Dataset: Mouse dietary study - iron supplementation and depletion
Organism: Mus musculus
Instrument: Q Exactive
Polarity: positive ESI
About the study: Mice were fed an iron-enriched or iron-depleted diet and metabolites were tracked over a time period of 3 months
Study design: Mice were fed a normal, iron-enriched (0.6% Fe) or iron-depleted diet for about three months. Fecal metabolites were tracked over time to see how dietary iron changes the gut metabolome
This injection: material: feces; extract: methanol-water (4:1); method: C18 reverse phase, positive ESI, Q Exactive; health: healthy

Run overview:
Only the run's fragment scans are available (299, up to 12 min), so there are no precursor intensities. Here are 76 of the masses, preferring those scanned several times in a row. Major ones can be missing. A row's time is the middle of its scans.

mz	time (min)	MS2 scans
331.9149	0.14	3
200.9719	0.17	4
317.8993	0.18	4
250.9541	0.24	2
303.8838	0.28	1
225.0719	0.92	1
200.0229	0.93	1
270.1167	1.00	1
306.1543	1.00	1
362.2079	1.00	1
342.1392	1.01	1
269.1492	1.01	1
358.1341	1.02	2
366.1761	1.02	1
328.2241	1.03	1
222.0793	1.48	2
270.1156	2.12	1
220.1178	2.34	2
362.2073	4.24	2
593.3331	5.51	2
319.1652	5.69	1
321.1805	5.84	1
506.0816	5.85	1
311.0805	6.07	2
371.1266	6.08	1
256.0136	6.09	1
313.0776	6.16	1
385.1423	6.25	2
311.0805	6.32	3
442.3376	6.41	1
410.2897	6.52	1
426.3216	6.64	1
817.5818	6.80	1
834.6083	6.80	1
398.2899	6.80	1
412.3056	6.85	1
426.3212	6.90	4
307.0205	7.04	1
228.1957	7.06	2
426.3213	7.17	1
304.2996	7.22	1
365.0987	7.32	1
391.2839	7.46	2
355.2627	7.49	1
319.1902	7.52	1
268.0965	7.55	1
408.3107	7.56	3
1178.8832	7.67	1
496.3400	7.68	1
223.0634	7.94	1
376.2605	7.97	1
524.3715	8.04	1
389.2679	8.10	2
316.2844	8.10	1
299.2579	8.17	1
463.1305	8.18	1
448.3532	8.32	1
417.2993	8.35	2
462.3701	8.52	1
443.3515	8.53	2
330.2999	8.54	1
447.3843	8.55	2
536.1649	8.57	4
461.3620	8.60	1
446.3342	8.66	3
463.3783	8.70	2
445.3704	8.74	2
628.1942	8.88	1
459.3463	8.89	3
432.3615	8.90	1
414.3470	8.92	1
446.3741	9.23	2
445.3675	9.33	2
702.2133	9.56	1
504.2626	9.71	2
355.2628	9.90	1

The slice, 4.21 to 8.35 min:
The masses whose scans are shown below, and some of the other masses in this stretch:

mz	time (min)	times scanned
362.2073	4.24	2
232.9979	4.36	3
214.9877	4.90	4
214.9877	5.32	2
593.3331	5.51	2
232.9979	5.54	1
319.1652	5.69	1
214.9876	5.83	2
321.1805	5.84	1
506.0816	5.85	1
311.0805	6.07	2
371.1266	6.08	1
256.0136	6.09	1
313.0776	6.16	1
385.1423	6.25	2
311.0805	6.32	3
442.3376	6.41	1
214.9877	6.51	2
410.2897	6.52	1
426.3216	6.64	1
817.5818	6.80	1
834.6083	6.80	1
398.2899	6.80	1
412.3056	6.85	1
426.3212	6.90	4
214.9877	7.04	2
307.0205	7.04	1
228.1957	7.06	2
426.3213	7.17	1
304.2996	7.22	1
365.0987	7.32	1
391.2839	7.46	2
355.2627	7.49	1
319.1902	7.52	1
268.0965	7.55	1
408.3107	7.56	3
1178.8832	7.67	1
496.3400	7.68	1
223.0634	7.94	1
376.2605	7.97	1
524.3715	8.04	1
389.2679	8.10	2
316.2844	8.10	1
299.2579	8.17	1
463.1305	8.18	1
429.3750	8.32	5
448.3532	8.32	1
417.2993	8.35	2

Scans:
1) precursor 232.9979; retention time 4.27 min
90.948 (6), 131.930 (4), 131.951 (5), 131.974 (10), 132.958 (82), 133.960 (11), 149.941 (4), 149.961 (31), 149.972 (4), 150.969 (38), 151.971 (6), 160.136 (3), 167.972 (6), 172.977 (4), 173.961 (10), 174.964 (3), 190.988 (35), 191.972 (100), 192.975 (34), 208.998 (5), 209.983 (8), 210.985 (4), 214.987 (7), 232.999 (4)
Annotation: Reads as inorganic or metal-containing ion.

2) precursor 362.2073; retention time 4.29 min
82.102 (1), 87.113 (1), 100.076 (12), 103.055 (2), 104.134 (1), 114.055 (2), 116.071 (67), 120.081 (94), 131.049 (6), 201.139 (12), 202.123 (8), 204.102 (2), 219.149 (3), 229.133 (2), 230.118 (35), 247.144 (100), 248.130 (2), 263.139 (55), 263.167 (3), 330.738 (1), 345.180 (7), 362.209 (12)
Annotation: Tentatively Val-Phe-Pro, CC(C)C(N)C(=O)NC(Cc1ccccc1)C(=O)N1CCCC1C(=O)O or a related isomer (C19H27N3O4, [M+H]+).
Annotated peaks: m/z 362.209 precursor; m/z 345.180 C19H25N2O4+; m/z 263.139 C14H19N2O3+; m/z 247.144 C14H19N2O2+; m/z 230.118 C14H16NO2+; m/z 202.123 C13H16NO+; m/z 201.139 C13H17N2+; m/z 131.049 C9H7O+; m/z 120.081 C8H10N+; m/z 116.071 C5H10NO2+; m/z 100.076 C5H10NO+

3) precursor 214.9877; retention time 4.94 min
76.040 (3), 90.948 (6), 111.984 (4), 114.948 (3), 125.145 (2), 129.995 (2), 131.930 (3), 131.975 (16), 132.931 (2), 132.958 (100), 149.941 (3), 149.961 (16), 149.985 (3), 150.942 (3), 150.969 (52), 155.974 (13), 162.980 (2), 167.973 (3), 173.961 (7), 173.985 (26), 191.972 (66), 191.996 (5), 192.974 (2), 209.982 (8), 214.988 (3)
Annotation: Reads as inorganic or metal-containing ion.

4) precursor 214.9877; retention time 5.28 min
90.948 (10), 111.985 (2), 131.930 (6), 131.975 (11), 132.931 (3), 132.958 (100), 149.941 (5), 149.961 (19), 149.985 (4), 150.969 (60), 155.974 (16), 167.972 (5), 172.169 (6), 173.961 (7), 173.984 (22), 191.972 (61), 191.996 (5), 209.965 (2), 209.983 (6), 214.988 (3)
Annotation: Reads as inorganic or metal-containing ion.

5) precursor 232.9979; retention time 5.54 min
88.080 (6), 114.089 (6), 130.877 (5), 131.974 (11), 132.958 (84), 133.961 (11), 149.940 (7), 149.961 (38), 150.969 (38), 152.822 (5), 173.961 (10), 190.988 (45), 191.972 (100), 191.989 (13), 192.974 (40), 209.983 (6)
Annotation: Reads as inorganic or metal-containing ion.

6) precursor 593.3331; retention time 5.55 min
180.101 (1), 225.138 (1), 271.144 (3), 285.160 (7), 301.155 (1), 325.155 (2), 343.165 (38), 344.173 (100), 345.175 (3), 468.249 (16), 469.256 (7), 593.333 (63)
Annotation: Likely formula C33H44N4O6 ([M+H]+, ion C33H45N4O6+). Class: Tetrapyrroles and derivatives.
Ranked candidates for C33H44N4O6 [M+H]+: CCC1=C(C)C(Cc2[nH]c(C=C3N=C(CC4NC(=O)C(C)C4CC)C(C)=C3CCC(=O)O)c(CCC(=O)O)c2C)NC1=O (in silico), p=0.16; something else, p=0.84
Annotated peaks: m/z 593.333 precursor; m/z 468.249 C26H34N3O5+; m/z 344.173 C19H24N2O4+•; m/z 343.165 C19H23N2O4+; m/z 285.160 C17H21N2O2+

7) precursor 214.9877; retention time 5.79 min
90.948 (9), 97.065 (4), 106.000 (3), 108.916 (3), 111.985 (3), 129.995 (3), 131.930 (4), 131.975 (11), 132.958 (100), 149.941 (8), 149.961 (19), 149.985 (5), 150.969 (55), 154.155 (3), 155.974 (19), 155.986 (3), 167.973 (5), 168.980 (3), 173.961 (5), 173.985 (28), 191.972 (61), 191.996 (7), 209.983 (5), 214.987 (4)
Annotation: Reads as inorganic or metal-containing ion.

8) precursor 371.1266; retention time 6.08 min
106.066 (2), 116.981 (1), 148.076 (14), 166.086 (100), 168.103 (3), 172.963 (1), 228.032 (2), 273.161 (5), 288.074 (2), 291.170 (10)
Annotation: Precursor loses SO3 to 291.170. Ranked ion formulas (unconfirmed): C16H23N2O6S+ 0.70. If right, neutral C16H22N2O6S, [M+H]+. Assuming C16H23N2O6S+: peaks explained: 291.170 C16H23N2O3+, 273.161 C16H21N2O2+, 166.086 C9H12NO2+, 148.076 C9H10NO+.

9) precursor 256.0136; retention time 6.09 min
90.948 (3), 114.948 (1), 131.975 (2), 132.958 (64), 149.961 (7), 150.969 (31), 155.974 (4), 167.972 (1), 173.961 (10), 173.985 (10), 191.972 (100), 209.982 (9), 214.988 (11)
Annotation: Reads as inorganic or metal-containing ion.

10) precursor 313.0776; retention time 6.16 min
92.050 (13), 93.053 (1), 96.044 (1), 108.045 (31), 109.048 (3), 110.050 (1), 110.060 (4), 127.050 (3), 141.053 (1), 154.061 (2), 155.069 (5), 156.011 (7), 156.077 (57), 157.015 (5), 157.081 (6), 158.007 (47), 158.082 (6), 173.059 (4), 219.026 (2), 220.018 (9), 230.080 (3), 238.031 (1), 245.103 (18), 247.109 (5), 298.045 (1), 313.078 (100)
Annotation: Ion formula probably C12H15N4O4S+. What was isolated is the M+2 isotope of that ion.

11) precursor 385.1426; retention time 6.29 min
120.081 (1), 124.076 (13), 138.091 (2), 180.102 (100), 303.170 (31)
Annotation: Ranked ion formulas (unconfirmed): C17H25N2O6S+ 0.74. If right, neutral C17H24N2O6S, [M+H]+. Assuming C17H25N2O6S+: assigned ions: 303.170 C17H23N2O3+, 180.102 C10H14NO2+, 124.076 C7H10NO+.

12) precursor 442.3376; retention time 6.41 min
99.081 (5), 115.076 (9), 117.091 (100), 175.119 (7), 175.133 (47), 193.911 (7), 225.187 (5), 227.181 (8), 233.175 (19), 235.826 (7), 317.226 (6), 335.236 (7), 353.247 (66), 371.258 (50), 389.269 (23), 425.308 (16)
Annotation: Ion formula probably C21H48NO8+. This spectrum alone may not be enough to confirm it.
Ranked candidates for C21H44O8 [M+NH4]+: CCCCCCCOCCOCCOCCOCCOCCOCCOCCO, p=0.26; CCC(C)CCCOCCOCCOCCOCCOCCOCCOCCO, p=0.03; something else, p=0.71
Annotated peaks: m/z 233.175 C12H25O4+; m/z 175.133 C9H19O3+; m/z 117.091 C6H13O2+; m/z 115.076 C6H11O2+; m/z 99.081 C6H11O+

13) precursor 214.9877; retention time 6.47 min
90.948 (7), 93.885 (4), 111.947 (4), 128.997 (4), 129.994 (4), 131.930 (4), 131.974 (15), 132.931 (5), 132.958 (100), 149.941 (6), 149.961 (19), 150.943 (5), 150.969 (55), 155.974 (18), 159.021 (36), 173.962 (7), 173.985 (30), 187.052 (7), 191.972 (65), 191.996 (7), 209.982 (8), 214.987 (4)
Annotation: Reads as inorganic or metal-containing ion.

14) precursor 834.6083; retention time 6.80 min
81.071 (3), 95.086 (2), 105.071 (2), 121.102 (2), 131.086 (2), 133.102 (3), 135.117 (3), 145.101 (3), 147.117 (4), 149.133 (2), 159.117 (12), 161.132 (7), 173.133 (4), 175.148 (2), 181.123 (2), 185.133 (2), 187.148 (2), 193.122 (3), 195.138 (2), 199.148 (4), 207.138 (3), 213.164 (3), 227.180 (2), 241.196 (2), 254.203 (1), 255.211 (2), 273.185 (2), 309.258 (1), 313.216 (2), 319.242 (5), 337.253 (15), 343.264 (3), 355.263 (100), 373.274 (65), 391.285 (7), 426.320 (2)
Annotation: Ion formula probably C48H84NO10+.
Annotated peaks: m/z 391.285 C24H39O4+; m/z 373.274 C24H37O3+; m/z 355.263 C24H35O2+; m/z 337.253 C24H33O+; m/z 319.242 C24H31+; m/z 173.133 C13H17+; m/z 161.132 C12H17+; m/z 159.117 C12H15+; m/z 147.117 C11H15+

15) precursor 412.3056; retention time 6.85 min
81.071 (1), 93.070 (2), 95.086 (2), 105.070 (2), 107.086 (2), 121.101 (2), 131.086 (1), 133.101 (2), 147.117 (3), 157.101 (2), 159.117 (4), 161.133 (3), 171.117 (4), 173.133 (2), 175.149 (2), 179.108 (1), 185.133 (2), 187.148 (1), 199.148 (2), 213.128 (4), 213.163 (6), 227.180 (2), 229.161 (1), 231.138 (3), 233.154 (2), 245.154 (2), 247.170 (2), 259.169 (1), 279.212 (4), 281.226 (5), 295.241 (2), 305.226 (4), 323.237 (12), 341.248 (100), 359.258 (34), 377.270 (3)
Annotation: Tentatively Norcholic acid, CC(CC(=O)O)C1CCC2C3C(O)CC4CC(O)CCC4(C)C3CC(O)C12C (C23H38O5, [M+NH4]+).
Ranked candidates for C23H38O5 [M+NH4]+: Norcholic acid, CC(CC(=O)O)C1CCC2C3C(O)CC4CC(O)CCC4(C)C3CC(O)C12C, p=0.53; CC(CCC(=O)O)C1CCC2C1C(O)CC1C2C(O)CC2CC(O)CCC21C, p=0.08; CC(CCC(=O)O)C1CCC2C3C(O)CC4CC(O)CCC4C3CC(O)C12C, p=0.05; Noravicholic acid, CC(CC(=O)O)C1C(O)CC2C3C(O)CC4CC(O)CCC4(C)C3CCC21C, p=0.04; CC(CCC(=O)O)C1C(O)CC2C1CCC1C2C(O)CC2CC(O)CCC21C, p=0.04; something else, p=0.26
Annotated peaks: m/z 359.258 C23H35O3+; m/z 341.248 C23H33O2+; m/z 323.237 C23H31O+; m/z 213.163 C16H21+

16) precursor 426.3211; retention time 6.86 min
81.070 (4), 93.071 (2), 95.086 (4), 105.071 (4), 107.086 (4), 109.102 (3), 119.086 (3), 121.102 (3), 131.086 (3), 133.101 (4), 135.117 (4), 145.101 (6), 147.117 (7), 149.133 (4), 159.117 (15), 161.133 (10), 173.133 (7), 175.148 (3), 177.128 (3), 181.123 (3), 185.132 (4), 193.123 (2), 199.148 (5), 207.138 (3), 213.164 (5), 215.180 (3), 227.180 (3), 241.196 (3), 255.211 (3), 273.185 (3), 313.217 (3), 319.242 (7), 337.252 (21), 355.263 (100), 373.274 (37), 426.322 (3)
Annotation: Likely Muricholic acid, CC(CCC(=O)O)C1CCC2C3C(O)C(O)C4CC(O)CCC4(C)C3CCC12C (C24H40O5, [M+NH4]+).
Ranked candidates for C24H40O5 [M+NH4]+: Muricholic acid, CC(CCC(=O)O)C1CCC2C3C(O)C(O)C4CC(O)CCC4(C)C3CCC12C, p=0.73; CC(CCC(=O)O)C1CCC2C3C(O)CC4CC(O)CCC4(C)C3C(O)CC12C, p=0.05; something else, p=0.22
Annotated peaks: m/z 426.322 precursor; m/z 373.274 C24H37O3+; m/z 355.263 C24H35O2+; m/z 337.252 C24H33O+; m/z 213.164 C16H21+; m/z 199.148 C15H19+; m/z 173.133 C13H17+; m/z 161.133 C12H17+; m/z 159.117 C12H15+; m/z 147.117 C11H15+; m/z 145.101 C11H13+; m/z 135.117 C10H15+; m/z 107.086 C8H11+; m/z 105.071 C8H9+; m/z 81.070 C6H9+

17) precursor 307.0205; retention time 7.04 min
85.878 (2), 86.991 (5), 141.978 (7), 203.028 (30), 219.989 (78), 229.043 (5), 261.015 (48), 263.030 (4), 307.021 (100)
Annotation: Tentatively O=C(O)C1CSC(c2csc(-c3ccccc3O)n2)=N1 (C13H10N2O3S2, [M+H]+).
Ranked candidates for C13H10N2O3S2 [M+H]+: O=C(O)C1CSC(c2csc(-c3ccccc3O)n2)=N1, p=0.55; C=COc1ccc2nc(C3=NC(C(=O)O)CS3)sc2c1, p=0.06; O=C(O)C1CSC(C=Cc2nc3ccc(O)cc3s2)=N1, p=0.03; something else, p=0.36
Annotated peaks: m/z 307.021 precursor; m/z 263.030 C12H11N2OS2+; m/z 261.015 C12H9N2OS2+; m/z 229.043 C12H9N2OS+; m/z 219.989 C10H6NOS2+; m/z 203.028 C10H7N2OS+; m/z 141.978 C5H4NS2+; m/z 86.991 C3H3OS+

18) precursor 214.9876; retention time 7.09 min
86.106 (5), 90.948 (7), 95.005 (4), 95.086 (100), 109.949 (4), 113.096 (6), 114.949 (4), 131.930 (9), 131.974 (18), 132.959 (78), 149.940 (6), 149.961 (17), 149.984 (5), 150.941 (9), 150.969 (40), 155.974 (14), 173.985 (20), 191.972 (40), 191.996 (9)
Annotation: Reads as inorganic or metal-containing ion.

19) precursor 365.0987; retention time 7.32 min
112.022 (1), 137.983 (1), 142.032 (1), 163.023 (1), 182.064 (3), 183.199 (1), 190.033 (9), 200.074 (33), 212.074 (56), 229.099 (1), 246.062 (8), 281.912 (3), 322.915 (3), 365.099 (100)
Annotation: Ion formula probably C17H21N2O3S2+.
Annotated peaks: m/z 365.099 precursor; m/z 246.062 C10H16NO2S2+; m/z 212.074 C10H14NO2S+; m/z 200.074 C9H14NO2S+; m/z 190.033 C10H8NOS+; m/z 182.064 C9H12NOS+

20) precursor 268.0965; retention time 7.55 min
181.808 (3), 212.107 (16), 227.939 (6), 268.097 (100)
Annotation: The ion is C16H14NO3+.
Annotated peaks: m/z 268.097 precursor; m/z 212.107 C14H14NO+

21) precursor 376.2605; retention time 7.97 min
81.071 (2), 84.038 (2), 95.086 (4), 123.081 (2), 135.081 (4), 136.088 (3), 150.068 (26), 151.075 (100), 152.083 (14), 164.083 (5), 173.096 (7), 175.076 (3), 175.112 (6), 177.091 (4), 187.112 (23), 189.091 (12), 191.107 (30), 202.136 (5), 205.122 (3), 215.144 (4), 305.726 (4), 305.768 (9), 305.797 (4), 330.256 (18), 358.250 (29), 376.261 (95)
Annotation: Likely formula C21H33N3O3 ([M+H]+, ion C21H34N3O3+).
Annotated peaks: m/z 376.261 precursor; m/z 358.250 C21H32N3O2+; m/z 330.256 C20H32N3O+; m/z 191.107 C12H15O2+; m/z 189.091 C12H13O2+; m/z 187.112 C13H15O+; m/z 175.112 C12H15O+; m/z 173.096 C12H13O+; m/z 152.083 C9H12O2+•; m/z 151.075 C9H11O2+; m/z 150.068 C9H10O2+•; m/z 95.086 C7H11+

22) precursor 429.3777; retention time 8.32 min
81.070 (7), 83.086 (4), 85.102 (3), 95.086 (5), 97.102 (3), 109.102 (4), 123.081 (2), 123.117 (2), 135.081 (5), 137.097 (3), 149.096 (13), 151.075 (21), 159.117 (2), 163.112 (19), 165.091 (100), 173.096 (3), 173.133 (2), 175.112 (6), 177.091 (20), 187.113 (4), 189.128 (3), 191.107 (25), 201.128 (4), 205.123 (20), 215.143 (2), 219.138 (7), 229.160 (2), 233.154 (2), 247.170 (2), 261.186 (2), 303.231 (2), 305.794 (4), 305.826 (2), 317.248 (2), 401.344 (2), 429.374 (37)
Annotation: No confident match or formula.

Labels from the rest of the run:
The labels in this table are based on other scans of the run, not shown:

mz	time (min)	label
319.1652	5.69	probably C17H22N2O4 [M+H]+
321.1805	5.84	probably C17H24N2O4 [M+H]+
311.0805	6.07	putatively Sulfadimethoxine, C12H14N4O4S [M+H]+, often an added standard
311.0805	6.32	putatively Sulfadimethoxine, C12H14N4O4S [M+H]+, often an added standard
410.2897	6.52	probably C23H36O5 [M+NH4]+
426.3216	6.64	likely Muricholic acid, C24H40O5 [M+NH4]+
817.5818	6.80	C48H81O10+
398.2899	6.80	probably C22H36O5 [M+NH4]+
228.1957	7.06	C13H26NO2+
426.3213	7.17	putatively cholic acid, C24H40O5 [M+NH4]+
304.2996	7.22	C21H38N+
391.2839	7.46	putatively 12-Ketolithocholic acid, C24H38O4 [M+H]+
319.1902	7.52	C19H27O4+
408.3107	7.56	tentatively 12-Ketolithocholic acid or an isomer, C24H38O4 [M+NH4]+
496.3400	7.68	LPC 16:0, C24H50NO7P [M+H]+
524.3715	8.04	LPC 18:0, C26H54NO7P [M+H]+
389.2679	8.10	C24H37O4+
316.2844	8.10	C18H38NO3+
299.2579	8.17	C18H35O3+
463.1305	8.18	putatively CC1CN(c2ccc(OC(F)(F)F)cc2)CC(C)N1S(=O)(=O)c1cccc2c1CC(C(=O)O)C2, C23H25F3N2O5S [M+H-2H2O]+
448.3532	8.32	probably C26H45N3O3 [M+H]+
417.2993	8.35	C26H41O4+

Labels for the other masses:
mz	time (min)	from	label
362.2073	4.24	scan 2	tentatively Val-Phe-Pro or an isomer, C19H27N3O4 [M+H]+
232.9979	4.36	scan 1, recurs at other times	probably an inorganic or metal-containing ion (perhaps background, or a peak's tail)
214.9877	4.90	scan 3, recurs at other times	probably an inorganic or metal-containing ion (perhaps background, or a peak's tail)
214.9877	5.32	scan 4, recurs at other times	probably an inorganic or metal-containing ion (perhaps background, or a peak's tail)
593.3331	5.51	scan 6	probably C33H44N4O6 [M+H]+
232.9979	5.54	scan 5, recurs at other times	probably an inorganic or metal-containing ion (perhaps background, or a peak's tail)
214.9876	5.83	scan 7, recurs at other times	probably an inorganic or metal-containing ion (perhaps background, or a peak's tail)
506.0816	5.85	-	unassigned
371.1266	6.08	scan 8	unassigned
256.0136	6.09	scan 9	probably an inorganic or metal-containing ion
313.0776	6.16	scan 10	perhaps an isotope peak of C12H15N4O4S+
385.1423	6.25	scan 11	unassigned
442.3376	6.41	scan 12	tentatively C21H48NO8+
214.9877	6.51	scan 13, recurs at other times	probably an inorganic or metal-containing ion (perhaps background, or a peak's tail)
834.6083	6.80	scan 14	tentatively C48H84NO10+
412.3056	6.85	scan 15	tentatively Norcholic acid, C23H38O5 [M+NH4]+
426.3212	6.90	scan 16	likely Muricholic acid, C24H40O5 [M+NH4]+
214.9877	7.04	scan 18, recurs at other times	probably an inorganic or metal-containing ion (perhaps background, or a peak's tail)
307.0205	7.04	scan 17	tentatively O=C(O)C1CSC(c2csc(-c3ccccc3O)n2)=N1, C13H10N2O3S2 [M+H]+
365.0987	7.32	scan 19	tentatively C17H21N2O3S2+
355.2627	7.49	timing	probably [M+H-2H2O]+ of the molecule that gives 391.2839 (putatively 12-Ketolithocholic acid)
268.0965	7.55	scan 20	C16H14NO3+
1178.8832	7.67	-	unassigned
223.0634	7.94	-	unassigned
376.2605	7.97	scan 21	probably C21H33N3O3 [M+H]+
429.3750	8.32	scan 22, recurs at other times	unassigned (perhaps background, or a peak's tail)

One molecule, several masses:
- At 7.46 min, 2 masses probably come from one molecule, putatively 12-Ketolithocholic acid (C24H38O4): 391.2839 [M+H]+ and 355.2627 [M+H-2H2O]+.